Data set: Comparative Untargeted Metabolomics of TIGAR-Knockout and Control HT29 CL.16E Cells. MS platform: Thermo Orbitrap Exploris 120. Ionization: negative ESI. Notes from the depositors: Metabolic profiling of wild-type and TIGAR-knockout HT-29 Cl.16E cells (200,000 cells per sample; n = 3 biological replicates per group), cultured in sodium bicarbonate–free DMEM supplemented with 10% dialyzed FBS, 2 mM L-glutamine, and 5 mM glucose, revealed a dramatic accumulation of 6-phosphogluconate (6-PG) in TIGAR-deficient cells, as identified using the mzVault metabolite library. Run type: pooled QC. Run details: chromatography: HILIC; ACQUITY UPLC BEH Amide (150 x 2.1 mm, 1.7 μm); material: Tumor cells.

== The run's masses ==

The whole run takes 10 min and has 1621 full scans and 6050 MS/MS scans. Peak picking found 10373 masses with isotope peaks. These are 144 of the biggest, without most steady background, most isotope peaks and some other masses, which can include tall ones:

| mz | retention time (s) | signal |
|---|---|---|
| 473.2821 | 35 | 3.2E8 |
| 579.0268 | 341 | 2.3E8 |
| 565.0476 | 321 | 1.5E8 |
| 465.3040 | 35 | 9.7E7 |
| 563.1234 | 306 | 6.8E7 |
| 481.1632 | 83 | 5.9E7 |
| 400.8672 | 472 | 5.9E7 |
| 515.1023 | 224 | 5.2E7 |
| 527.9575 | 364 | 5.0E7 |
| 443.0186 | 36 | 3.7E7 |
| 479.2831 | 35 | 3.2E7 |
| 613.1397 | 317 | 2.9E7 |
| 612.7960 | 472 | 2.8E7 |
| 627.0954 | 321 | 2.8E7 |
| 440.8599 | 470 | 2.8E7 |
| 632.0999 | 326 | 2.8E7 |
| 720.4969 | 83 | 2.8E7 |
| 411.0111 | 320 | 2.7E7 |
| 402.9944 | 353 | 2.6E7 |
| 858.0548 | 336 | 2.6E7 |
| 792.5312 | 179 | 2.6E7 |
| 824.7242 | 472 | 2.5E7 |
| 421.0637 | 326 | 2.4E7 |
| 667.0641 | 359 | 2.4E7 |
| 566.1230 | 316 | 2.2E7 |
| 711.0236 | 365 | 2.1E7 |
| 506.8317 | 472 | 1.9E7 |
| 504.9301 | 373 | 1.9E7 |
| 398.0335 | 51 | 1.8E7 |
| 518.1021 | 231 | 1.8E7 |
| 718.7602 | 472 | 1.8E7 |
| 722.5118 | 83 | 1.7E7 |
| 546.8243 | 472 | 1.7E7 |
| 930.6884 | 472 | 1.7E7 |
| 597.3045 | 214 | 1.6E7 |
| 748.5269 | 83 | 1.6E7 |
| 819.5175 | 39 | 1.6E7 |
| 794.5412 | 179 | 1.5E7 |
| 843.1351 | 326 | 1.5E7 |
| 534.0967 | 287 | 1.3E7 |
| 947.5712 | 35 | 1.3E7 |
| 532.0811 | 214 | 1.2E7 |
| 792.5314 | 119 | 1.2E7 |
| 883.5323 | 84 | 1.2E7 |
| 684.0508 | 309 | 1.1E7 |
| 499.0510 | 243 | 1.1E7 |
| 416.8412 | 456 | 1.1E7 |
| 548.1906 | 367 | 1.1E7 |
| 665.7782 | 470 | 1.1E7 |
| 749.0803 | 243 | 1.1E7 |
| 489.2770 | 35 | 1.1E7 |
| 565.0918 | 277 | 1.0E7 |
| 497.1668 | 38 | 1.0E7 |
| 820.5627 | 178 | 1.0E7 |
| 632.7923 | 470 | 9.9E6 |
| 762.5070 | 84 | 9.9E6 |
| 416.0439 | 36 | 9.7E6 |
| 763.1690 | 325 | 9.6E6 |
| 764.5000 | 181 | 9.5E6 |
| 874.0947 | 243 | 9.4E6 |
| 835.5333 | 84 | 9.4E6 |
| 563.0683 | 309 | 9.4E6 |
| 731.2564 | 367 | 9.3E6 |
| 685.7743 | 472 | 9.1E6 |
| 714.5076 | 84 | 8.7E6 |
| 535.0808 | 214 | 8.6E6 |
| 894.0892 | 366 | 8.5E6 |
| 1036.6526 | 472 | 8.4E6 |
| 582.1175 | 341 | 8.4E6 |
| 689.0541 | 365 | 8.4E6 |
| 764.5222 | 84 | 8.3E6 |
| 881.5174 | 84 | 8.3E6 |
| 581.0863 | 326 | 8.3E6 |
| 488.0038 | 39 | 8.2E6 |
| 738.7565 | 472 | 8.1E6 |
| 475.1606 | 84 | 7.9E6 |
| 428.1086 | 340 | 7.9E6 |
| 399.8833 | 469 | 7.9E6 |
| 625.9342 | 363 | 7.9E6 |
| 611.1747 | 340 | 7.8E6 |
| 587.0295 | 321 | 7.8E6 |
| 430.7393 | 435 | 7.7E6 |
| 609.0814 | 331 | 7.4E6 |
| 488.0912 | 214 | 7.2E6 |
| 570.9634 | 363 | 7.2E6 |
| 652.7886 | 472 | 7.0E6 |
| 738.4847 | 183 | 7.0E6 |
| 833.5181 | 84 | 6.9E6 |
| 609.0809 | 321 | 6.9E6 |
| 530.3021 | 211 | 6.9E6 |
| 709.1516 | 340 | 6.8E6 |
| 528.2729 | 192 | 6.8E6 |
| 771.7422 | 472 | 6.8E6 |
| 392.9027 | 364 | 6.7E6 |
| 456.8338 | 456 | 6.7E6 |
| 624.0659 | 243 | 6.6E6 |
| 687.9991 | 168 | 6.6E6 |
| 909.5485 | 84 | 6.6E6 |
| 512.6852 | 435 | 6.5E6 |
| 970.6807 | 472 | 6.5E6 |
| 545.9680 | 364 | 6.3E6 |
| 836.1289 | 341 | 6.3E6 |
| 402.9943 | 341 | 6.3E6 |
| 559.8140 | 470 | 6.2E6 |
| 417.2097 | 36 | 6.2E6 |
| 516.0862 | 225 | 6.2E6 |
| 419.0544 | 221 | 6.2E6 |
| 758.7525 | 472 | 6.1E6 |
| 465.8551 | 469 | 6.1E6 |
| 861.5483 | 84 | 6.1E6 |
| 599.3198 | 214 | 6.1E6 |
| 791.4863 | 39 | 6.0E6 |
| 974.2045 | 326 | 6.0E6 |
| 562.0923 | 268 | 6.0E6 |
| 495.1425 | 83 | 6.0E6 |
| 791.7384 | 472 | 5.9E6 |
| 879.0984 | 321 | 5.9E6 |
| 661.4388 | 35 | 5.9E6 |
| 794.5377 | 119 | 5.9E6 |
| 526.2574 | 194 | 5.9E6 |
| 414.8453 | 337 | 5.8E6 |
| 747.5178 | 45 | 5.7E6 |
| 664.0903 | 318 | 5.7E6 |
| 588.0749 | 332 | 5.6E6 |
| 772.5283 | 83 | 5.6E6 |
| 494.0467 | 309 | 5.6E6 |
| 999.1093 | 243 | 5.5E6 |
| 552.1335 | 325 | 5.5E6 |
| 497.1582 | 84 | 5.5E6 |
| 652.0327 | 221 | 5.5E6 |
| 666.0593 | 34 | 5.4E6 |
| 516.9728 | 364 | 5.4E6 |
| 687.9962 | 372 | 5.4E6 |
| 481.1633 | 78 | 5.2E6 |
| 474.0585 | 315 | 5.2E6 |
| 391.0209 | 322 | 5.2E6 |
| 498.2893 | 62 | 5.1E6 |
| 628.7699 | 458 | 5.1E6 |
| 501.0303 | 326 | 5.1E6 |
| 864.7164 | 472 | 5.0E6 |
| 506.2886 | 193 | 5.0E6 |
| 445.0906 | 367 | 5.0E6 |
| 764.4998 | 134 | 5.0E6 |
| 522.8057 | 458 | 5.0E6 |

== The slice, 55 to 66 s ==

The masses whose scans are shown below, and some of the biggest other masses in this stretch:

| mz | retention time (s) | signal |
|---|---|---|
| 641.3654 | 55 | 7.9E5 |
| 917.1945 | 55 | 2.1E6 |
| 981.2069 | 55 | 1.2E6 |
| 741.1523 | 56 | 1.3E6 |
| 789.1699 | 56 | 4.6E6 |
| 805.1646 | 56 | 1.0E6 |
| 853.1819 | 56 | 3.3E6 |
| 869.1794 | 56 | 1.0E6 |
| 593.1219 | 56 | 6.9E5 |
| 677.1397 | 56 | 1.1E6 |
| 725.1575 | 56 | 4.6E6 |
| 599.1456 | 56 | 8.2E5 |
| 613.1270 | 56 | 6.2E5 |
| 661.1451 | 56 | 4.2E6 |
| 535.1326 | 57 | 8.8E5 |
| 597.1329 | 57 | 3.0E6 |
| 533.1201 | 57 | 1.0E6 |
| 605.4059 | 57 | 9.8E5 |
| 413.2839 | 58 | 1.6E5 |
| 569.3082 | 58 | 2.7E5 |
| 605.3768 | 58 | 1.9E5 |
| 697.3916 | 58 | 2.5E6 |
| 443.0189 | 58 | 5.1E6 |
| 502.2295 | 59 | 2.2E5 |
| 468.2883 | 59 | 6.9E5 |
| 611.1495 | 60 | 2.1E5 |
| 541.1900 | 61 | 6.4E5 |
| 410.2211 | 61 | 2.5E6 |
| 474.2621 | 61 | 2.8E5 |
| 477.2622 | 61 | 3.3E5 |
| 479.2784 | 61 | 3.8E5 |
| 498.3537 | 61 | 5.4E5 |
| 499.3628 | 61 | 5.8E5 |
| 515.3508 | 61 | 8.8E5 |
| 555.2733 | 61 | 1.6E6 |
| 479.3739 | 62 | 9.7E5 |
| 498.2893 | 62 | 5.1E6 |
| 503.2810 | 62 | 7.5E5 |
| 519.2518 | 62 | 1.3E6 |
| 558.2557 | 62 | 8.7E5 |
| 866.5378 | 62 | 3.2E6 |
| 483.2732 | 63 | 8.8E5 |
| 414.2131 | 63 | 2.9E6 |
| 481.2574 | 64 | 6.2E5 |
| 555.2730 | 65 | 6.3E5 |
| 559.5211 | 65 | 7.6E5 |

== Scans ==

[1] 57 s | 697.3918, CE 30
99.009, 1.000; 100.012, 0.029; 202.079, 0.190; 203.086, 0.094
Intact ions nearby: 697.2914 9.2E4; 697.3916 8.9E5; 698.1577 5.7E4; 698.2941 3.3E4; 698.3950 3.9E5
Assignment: Formula candidates: C35H57N2O12- 0.26. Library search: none.

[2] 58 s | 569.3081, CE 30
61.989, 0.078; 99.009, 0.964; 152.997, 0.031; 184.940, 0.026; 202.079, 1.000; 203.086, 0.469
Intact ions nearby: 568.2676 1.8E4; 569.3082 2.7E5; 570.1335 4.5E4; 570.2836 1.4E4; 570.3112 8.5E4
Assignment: Formula candidates: C28H45N2O10- 0.52. Top candidate: [M-H]- of C28H46N2O10. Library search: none.

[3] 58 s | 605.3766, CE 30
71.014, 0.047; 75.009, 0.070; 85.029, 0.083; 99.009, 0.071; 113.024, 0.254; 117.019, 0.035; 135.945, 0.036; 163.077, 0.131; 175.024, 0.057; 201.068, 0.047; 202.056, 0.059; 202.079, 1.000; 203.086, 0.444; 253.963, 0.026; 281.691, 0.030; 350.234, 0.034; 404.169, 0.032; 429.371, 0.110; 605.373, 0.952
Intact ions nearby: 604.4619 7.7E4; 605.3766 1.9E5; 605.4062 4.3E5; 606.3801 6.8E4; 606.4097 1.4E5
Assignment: No confident formula. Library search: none. The spectrum may be mixed.

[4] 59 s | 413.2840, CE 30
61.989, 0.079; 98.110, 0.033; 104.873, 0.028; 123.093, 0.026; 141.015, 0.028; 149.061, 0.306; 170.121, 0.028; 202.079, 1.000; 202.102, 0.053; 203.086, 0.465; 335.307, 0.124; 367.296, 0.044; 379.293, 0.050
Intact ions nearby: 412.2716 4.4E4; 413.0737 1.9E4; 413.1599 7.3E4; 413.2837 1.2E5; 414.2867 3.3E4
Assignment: Formula candidates: C22H41N2O3S- 0.60. Top candidate: [M-H]- of C22H42N2O3S. Under C22H41N2O3S-: fragment formulas: 367.296 C21H39N2O3-, 335.307 C21H39N2O-, 149.061 C9H9O2-. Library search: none. The spectrum may be mixed.

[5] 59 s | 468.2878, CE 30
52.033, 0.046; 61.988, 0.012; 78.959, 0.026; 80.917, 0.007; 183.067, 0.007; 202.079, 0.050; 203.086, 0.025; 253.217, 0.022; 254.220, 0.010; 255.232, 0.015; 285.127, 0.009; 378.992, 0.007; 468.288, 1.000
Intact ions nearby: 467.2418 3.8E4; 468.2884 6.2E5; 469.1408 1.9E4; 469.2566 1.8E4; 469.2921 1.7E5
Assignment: Formula candidates: C25H43NO5P- 0.59. Under C25H43NO5P-: assigned ions: 285.127 C14H22O4P-, 255.232 C16H31O2-, 253.217 C16H29O2-, 78.959 O3P-. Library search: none.

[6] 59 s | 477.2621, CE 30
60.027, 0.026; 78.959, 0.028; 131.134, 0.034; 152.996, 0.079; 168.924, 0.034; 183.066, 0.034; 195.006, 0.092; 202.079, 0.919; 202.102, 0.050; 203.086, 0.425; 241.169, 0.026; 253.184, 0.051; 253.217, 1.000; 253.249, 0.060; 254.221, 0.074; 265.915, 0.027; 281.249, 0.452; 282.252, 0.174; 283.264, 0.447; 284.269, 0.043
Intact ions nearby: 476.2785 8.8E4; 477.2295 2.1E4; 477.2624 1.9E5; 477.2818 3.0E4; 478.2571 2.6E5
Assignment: Ion formula probably C23H42O8P-. (p = 0.65).
Fragment ions:
- 152.996 = C3H6O5P-
- 195.006 = C5H8O6P-
- 253.217 = C16H29O2-
- 281.249 = C18H33O2- (C5H9O6P lost)
- 283.264 = C18H35O2- (C5H7O6P lost)

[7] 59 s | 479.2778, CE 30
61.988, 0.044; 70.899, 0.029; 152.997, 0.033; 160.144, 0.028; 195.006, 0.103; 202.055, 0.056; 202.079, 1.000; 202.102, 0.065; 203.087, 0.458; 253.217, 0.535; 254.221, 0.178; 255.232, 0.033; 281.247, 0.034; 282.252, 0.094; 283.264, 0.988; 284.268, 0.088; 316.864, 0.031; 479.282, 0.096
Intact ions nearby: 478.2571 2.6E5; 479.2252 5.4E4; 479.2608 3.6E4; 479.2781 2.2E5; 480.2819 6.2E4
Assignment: Tentatively the lipid PA 20:0 (C23H45O8P, [M-H]-). (p = 0.66).
Fragment ions:
- 195.006 = C5H8O6P-
- 253.217 = C16H29O2-
- 283.264 = C18H35O2- (C5H9O6P lost)
- 479.282 = C23H44O8P- precursor

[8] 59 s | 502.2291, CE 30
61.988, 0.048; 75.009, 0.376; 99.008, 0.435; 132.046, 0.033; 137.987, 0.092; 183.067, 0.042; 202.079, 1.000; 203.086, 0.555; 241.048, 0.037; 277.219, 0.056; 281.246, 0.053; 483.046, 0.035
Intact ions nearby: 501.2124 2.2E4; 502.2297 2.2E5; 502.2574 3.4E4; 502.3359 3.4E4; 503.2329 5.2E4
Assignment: No confident formula. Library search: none.

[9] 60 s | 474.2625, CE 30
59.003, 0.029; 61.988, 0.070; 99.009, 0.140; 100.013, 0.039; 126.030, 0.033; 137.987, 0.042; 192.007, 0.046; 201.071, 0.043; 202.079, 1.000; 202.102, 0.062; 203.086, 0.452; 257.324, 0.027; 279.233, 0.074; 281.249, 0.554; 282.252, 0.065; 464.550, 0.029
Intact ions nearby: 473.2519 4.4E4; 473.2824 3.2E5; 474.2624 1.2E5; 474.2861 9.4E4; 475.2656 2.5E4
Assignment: Formula candidates: C23H41NO7P- 0.92. Top candidate: [M-H]- of C23H42NO7P. Under C23H41NO7P-: fragments: 281.249 C18H33O2-, 279.233 C18H31O2-, 192.007 C5H7NO5P-, 99.009 C4H3O3-. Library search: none. The spectrum may be mixed.

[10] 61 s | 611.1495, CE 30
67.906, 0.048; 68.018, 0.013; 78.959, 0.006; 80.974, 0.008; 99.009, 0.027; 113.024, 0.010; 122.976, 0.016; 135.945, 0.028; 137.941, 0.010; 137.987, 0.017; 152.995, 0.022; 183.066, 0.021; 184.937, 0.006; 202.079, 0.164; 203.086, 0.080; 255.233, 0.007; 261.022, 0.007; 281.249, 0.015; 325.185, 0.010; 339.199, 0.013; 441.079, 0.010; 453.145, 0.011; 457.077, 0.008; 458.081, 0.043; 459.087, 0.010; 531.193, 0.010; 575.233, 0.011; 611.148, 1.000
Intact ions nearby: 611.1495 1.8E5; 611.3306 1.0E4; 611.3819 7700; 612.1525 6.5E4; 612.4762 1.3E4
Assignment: No confident formula. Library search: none.

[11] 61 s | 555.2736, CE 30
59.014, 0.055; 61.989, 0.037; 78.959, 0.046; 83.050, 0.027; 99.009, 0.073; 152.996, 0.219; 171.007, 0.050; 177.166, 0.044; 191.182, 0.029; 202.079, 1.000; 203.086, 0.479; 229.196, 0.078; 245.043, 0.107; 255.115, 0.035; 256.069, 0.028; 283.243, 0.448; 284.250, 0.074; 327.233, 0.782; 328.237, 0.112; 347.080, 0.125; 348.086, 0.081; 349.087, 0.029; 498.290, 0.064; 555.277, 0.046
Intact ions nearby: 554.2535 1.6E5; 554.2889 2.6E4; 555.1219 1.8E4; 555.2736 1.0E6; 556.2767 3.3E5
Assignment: Level 3: LPG 22:6 | C28H45O9P | [M-H]-. Double-bond position and branching are not determined.
Fragment ions:
- 59.014 = C2H3O2-
- 78.959 = O3P-
- 99.009 = C4H3O3-
- 152.996 = C3H6O5P-
- 171.007 = C3H8O6P-
- 177.166 = C13H21-
- 229.196 = C17H25-
- 245.043 = C6H14O8P-
- 283.243 = C21H31-
- 327.233 = C22H31O2-
- 555.277 = C28H44O9P- precursor

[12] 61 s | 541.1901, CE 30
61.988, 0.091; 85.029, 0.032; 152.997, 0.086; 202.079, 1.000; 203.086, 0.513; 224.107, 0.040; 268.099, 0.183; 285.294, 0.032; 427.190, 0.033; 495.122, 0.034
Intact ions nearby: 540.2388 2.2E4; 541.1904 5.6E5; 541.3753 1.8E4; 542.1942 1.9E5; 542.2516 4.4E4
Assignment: [M+Cl]- of C32H30N2O4; best candidate, uncertain: Asperphenamate, O=C(NC(COC(=O)C(Cc1ccccc1)NC(=O)c1ccccc1)Cc1ccccc1)c1ccccc1. (p = 0.51).
Fragment ions:
- 152.997 = C4H6ClO4-
- 224.107 = C15H14NO-
- 268.099 = C16H14NO3-

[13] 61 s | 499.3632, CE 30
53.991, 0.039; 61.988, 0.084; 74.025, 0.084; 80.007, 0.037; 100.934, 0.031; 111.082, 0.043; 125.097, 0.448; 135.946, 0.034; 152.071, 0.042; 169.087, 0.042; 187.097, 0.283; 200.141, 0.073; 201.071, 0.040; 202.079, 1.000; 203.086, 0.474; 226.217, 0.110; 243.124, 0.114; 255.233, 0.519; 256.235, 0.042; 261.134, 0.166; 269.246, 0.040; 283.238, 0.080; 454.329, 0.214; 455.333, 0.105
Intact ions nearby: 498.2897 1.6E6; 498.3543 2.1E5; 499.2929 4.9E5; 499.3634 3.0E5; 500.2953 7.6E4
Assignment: No confident formula. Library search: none. The spectrum may be mixed.

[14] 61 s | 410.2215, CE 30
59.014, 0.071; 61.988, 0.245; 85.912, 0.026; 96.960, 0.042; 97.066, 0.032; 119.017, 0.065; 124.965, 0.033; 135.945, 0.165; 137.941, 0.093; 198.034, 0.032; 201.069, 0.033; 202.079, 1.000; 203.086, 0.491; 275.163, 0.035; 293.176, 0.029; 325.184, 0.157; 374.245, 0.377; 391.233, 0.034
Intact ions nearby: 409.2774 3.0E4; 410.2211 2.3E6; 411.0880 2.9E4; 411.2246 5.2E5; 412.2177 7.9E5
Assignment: Mass differences fit HCl to 374.245. Formula candidates: C21H33ClN3O3- 0.12; C19H38ClNO4P- 0.09. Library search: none.

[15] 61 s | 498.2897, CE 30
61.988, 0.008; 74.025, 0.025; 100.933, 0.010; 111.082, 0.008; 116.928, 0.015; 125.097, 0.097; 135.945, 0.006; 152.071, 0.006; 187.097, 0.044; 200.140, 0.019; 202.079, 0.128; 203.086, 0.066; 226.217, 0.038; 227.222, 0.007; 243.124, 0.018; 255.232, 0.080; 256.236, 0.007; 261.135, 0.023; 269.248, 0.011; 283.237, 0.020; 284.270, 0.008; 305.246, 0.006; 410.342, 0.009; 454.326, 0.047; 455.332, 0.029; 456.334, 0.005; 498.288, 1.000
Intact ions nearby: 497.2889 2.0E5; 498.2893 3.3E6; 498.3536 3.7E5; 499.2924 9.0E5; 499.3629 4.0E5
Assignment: Ion formula probably C26H44NO6S-. (p = 0.66).
Fragment ions:
- 74.025 = C2H4NO2-
- 111.082 = C7H11O-
- 125.097 = C8H13O-
- 152.071 = C8H10NO2-
- 187.097 = C9H15O4-
- 243.124 = C12H19O5-
- 255.232 = C16H31O2-
- 261.135 = C12H21O6-
- 269.248 = C17H33O2-
- 498.288 = C26H44NO6S- precursor

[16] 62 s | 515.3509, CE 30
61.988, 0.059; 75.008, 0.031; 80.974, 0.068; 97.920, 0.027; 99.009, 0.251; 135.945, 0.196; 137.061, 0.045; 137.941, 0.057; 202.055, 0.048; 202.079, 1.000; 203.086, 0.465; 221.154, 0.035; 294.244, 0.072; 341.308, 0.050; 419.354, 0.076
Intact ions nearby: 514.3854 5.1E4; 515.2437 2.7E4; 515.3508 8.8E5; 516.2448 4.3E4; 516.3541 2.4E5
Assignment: Ion formula probably C29H52ClO5-. Another ion of the same compound would help confirm this.

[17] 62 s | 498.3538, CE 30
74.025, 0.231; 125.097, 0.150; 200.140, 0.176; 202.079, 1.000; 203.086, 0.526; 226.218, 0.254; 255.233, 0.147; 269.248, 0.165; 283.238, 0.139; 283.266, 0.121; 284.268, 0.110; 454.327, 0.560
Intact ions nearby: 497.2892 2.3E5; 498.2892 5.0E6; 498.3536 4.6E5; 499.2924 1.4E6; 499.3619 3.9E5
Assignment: No confident formula. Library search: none. The spectrum may be mixed.

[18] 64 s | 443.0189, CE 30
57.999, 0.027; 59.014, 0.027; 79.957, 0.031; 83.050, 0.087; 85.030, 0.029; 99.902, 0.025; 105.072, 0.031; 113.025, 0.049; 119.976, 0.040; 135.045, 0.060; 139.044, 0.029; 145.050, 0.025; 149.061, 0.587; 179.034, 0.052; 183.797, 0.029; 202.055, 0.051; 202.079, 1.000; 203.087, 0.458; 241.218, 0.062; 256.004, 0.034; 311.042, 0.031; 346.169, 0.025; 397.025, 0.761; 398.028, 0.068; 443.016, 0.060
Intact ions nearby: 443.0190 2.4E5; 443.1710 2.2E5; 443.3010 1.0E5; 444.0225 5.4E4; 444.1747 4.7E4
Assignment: Formula candidates: C19H11N2O9S- 0.26. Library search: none. The spectrum may be mixed.

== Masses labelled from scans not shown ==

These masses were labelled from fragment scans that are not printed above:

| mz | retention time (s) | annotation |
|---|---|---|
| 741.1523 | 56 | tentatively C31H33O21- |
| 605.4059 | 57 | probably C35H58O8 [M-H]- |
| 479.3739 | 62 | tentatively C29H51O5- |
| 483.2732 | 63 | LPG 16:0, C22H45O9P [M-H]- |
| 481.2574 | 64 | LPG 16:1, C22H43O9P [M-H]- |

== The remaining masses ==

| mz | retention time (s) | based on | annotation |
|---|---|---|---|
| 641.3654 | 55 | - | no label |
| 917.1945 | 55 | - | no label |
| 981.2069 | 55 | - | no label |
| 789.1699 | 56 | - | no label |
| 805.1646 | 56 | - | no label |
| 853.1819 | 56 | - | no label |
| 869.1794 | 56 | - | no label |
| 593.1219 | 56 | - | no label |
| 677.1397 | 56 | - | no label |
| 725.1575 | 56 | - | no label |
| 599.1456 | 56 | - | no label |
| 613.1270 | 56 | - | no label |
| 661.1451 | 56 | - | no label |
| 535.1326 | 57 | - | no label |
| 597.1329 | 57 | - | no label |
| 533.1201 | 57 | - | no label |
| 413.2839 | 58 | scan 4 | no label |
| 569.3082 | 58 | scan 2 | no label |
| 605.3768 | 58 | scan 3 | no label |
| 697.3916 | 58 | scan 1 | no label |
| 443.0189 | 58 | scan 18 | no label |
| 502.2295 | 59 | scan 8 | no label |
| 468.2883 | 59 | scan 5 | no label |
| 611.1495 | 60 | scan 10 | no label |
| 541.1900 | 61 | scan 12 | tentatively Asperphenamate, C32H30N2O4 [M+Cl]- |
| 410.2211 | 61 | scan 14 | no label |
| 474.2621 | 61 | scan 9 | no label |
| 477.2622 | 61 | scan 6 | tentatively C23H42O8P- |
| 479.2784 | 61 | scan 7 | tentatively PA 20:0, C23H45O8P [M-H]- |
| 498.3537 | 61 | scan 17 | no label |
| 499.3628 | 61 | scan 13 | no label |
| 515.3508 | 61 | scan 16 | tentatively C29H52ClO5- |
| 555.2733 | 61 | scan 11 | LPG 22:6, C28H45O9P [M-H]- |
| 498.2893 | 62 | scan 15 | tentatively C26H44NO6S- |
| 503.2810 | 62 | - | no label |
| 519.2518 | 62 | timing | probably [M+Cl]- of the molecule that gives 483.2732 (LPG 16:0) |
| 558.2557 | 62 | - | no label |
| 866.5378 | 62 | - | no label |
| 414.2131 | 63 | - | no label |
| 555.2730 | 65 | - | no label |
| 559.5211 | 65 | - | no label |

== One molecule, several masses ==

- At 63 s, 2 masses probably come from one molecule, LPG 16:0 (C22H45O9P): 483.2732 [M-H]- and 519.2518 [M+Cl]-.